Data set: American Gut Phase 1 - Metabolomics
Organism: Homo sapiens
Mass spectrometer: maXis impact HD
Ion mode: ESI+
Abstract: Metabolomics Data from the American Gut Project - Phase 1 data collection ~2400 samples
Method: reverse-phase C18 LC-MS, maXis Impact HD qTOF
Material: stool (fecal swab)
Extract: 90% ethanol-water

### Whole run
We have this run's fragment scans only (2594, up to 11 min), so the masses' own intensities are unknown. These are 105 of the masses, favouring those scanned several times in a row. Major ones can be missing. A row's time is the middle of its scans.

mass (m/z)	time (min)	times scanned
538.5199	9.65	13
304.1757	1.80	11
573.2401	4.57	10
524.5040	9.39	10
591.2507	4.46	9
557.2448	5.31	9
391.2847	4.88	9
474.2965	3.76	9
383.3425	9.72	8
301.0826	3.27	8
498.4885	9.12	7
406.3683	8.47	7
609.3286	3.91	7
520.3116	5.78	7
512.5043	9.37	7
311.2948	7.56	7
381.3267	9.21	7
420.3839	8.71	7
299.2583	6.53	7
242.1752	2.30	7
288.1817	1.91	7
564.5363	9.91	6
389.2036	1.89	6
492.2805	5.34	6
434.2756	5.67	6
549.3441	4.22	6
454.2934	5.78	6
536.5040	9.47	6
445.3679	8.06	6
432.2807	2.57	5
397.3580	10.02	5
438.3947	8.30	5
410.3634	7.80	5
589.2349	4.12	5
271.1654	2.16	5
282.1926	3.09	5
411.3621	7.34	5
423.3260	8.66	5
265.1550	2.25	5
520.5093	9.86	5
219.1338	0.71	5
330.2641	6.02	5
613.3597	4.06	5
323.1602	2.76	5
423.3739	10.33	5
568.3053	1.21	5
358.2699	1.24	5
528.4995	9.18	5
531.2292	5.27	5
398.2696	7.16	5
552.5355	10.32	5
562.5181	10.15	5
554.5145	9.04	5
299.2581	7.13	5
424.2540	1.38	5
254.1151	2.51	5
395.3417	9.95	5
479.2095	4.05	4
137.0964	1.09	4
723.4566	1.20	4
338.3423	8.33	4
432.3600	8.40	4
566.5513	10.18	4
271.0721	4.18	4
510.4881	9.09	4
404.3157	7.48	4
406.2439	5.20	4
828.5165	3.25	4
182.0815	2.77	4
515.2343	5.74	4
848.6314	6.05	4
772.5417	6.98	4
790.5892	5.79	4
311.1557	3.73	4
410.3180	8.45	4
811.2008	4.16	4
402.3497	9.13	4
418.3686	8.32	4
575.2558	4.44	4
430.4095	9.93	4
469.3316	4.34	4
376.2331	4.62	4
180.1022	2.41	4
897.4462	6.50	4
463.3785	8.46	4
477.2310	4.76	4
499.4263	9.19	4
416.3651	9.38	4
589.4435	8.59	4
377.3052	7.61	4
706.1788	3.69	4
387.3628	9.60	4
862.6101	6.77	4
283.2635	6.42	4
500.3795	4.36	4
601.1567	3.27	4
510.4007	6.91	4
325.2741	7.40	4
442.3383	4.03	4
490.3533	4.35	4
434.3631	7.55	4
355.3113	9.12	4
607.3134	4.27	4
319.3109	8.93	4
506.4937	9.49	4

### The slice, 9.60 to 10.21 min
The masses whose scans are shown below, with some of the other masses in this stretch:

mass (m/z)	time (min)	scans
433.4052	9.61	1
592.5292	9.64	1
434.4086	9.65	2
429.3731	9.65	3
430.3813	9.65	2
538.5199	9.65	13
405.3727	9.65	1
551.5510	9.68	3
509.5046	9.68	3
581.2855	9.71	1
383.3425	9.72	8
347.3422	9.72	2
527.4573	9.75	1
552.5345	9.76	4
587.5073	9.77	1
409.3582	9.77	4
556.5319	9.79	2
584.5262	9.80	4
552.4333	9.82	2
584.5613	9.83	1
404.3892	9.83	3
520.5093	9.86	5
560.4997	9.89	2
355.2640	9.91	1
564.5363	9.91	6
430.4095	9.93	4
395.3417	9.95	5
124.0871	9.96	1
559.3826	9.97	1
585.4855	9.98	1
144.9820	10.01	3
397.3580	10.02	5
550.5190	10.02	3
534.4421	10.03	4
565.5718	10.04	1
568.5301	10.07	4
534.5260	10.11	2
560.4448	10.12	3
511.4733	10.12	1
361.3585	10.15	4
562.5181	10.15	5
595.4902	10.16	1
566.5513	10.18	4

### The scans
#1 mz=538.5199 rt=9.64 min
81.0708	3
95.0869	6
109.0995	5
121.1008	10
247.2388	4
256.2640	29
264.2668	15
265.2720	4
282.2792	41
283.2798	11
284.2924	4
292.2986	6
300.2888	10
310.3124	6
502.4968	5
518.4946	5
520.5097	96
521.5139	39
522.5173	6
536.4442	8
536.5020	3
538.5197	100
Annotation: [M+H]+ of Cer 34:1;O2, C34H67NO3. Confidence 0.91.
Peak assignments:
  m/z 121.1008 C9H13+
  m/z 256.2640 C16H34NO+
  m/z 282.2792 C18H36NO+
  m/z 520.5097 C34H66NO2+ (loss of H2O)
  m/z 538.5197 precursor

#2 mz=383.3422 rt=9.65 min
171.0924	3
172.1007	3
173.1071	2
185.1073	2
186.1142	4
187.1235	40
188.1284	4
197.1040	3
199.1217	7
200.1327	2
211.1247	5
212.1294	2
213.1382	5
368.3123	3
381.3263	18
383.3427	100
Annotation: Ion formula probably C26H43N2+. This scan alone may not settle the call. Confidence 0.78.
Peak assignments:
  m/z 171.0924 C11H11N2+
  m/z 173.1071 C11H13N2+
  m/z 185.1073 C12H13N2+ (loss of C14H30)
  m/z 187.1235 C12H15N2+ (loss of C14H28)
  m/z 213.1382 C14H17N2+ (loss of C12H26)
  m/z 383.3427 precursor

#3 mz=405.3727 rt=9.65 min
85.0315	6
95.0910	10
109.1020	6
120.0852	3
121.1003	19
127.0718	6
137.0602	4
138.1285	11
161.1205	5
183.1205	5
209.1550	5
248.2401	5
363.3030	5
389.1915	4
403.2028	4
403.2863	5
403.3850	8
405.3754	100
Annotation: Ion formula C27H49O2+; adduct and structure open. This scan alone may not settle the call.

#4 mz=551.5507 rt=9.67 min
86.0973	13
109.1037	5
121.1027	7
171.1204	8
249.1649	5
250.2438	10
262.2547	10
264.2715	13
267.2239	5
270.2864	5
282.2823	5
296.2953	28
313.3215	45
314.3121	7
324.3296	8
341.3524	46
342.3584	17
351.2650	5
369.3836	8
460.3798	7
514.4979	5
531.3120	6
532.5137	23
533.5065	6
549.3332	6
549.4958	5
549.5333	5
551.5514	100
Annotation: Ion formula probably C35H71N2O2+.

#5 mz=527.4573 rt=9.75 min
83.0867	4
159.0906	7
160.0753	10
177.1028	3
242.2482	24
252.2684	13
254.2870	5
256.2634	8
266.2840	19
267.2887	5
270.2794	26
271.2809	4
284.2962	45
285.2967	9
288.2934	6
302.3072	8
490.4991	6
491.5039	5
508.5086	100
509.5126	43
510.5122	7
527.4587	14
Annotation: Ion formula C34H59N2O2+; adduct and structure open.

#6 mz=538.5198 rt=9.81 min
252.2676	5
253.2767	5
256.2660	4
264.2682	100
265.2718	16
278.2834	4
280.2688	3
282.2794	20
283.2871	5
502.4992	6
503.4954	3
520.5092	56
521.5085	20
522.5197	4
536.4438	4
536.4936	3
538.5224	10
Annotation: Fragments are those of a ceramide. Mass fits Cer 18:1;O2/16:0, C34H67NO3, as [M+H]+.
Peak assignments:
  m/z 264.2682 C18H34N+
  m/z 282.2794 C18H36NO+
  m/z 502.4992 C34H64NO+ (loss of 2 H2O)
  m/z 520.5092 C34H66NO2+ (loss of H2O)
  m/z 538.5224 precursor

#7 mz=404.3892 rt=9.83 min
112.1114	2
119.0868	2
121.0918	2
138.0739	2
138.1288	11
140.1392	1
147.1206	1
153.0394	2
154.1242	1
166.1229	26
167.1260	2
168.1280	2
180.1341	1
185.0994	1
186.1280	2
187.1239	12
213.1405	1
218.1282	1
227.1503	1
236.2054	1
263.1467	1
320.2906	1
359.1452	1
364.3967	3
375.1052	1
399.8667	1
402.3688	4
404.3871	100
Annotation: Ion formula probably C27H50NO+. Confidence 0.57.
Peak assignments:
  m/z 112.1114 C7H14N+
  m/z 138.1288 C9H16N+
  m/z 166.1229 C10H16NO+
  m/z 404.3871 precursor

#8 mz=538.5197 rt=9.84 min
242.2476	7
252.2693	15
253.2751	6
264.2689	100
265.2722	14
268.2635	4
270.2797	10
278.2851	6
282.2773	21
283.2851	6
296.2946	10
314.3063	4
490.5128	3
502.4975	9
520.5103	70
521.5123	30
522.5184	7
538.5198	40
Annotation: [M+H]+ of C34H67NO3. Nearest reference: Cer 18:1;O2/16:0; the fit is partial. Belongs to ceramide.
Peak assignments:
  m/z 252.2693 C17H34N+
  m/z 264.2689 C18H34N+
  m/z 502.4975 C34H64NO+ (loss of 2 H2O)
  m/z 520.5103 C34H66NO2+ (loss of H2O)
  m/z 538.5198 precursor

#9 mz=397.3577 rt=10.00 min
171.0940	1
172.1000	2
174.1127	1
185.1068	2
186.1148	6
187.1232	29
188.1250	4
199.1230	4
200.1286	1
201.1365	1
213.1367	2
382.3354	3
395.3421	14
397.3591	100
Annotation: Tentative formulas, best first: C27H45N2+ 0.63. The first would be C27H44N2 as [M+H]+. Under C27H45N2+: peaks explained: 199.1230 C13H15N2+, 187.1232 C12H15N2+, 185.1068 C12H13N2+.

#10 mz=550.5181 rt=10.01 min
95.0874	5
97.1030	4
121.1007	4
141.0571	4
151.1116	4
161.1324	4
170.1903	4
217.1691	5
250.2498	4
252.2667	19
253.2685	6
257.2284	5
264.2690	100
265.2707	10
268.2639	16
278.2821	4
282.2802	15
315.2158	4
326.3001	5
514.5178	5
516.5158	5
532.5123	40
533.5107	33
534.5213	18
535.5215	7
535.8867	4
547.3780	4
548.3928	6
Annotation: [M+H]+ of Cer 18:1;O2/17:1, C35H67NO3 (rule-based lipid annotation).
Peak assignments:
  m/z 121.1007 C9H13+
  m/z 151.1116 C10H15O+
  m/z 161.1324 C12H17+
  m/z 170.1903 C11H24N+
  m/z 264.2690 C18H34N+
  m/z 268.2639 C17H34NO+
  m/z 282.2802 C18H36NO+

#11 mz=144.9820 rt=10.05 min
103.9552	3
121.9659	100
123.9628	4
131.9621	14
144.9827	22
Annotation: Reads as inorganic or metal-containing ion. Confidence 0.80.

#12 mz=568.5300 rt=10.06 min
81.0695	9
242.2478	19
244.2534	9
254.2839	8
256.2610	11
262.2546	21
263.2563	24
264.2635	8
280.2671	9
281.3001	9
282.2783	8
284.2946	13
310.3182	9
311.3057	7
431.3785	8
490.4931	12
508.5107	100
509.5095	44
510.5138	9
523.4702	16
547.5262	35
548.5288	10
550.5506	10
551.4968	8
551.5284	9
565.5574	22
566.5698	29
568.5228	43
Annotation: Ion formula C35H70NO4+; adduct and structure open.

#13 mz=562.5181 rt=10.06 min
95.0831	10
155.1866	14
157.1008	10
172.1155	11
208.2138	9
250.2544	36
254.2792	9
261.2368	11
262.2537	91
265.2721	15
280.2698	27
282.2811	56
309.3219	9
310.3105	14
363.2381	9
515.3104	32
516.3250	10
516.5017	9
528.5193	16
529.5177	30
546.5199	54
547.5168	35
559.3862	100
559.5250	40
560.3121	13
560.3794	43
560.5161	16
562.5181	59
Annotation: Ion formula probably C36H68NO3+.

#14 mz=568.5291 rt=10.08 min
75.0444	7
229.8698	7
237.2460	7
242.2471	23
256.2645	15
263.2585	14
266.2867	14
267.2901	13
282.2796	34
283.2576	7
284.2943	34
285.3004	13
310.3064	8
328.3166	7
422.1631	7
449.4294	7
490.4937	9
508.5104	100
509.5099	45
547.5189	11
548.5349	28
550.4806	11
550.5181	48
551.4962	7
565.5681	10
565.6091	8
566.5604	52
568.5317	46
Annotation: Ion formula probably C35H70NO4+.

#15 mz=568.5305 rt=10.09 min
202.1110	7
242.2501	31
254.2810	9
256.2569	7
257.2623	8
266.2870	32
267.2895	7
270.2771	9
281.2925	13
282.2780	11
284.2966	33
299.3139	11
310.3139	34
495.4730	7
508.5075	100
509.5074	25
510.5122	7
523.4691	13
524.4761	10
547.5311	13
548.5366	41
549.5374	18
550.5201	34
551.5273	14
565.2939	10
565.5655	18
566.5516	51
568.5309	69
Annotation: Ion formula C35H70NO4+; adduct and structure open.

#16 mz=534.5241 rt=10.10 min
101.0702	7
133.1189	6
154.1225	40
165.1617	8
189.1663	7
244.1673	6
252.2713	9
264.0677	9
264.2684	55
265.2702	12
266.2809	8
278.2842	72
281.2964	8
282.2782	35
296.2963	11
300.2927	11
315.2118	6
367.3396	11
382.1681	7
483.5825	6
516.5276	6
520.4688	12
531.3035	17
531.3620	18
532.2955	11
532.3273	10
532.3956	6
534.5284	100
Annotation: ceramide; Cer 35:1;O2; C35H69NO3; [M+H-H2O]+.
Peak assignments:
  m/z 154.1225 C9H16NO+
  m/z 264.2684 C18H34N+
  m/z 278.2842 C19H36N+
  m/z 534.5284 precursor

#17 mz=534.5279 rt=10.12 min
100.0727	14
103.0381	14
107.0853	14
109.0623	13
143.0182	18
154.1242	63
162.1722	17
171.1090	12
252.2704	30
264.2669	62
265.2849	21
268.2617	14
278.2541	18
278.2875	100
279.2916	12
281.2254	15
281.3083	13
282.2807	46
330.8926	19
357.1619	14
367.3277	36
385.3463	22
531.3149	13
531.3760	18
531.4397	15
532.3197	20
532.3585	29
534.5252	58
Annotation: Low-mass fragments fit 107.0853 C8H11+.

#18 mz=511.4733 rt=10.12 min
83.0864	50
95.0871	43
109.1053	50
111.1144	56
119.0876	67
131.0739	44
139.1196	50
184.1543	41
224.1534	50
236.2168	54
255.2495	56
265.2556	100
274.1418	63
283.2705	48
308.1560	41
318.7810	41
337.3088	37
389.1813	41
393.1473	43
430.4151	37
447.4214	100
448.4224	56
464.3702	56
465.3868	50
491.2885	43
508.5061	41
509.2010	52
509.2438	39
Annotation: Ion formula probably C32H63O4+. This scan alone may not settle the call. Much of the strong signal is not assigned to this ion.

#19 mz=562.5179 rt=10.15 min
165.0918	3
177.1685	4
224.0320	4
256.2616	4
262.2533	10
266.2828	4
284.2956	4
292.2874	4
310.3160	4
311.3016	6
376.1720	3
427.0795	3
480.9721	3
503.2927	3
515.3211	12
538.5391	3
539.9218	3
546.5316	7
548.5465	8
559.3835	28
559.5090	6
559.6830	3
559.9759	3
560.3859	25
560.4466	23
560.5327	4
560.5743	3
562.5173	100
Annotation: Ion formula probably C36H68NO3+. This scan alone may not settle the call.

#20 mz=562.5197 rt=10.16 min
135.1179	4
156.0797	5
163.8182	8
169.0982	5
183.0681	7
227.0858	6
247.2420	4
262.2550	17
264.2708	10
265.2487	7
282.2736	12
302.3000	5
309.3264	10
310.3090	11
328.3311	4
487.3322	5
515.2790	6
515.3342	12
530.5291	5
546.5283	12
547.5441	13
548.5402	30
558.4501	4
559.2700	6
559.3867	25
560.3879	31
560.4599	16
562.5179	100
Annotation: Ion formula probably C36H68NO3+. This scan alone may not settle the call.

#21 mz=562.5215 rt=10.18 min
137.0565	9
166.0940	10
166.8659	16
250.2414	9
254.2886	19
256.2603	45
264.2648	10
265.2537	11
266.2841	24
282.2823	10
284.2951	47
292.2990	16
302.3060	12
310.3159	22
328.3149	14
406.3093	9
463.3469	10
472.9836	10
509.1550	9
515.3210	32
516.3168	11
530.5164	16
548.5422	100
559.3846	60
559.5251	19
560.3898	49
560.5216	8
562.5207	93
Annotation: Ion formula probably C36H68NO3+. This scan alone may not settle the call.

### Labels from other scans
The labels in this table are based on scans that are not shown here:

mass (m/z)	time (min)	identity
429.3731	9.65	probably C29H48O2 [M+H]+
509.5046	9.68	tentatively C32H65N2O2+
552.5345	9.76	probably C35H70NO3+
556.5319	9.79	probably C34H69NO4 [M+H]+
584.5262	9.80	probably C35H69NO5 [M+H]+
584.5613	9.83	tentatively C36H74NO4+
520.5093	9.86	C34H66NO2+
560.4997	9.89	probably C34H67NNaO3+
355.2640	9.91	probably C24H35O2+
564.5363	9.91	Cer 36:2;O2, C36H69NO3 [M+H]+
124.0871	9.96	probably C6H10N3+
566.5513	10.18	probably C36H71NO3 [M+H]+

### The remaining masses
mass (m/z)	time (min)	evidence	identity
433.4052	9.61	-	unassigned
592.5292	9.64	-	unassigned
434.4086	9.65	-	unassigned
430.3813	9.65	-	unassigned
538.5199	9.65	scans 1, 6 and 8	Cer 34:1;O2, C34H67NO3 [M+H]+
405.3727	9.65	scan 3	probably C27H49O2+
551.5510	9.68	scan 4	tentatively C35H71N2O2+
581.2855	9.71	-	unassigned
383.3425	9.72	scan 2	tentatively C26H43N2+
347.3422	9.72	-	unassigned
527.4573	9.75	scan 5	probably C34H59N2O2+
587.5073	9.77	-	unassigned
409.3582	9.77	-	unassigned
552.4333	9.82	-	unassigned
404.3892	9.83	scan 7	tentatively C27H50NO+
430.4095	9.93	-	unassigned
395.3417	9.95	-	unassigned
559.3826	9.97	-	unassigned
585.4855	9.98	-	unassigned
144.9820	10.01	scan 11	probably an inorganic or metal-containing ion
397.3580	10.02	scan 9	unassigned
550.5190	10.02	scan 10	Cer 18:1;O2/17:1, C35H67NO3 [M+H]+
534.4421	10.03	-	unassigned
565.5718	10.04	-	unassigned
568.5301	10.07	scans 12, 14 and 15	probably C35H70NO4+
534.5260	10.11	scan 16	Cer 35:1;O2, C35H69NO3 [M+H-H2O]+
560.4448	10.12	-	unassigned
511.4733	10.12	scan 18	tentatively C32H63O4+ (the spectrum may be mixed)
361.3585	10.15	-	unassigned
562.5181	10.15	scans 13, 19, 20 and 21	tentatively C36H68NO3+
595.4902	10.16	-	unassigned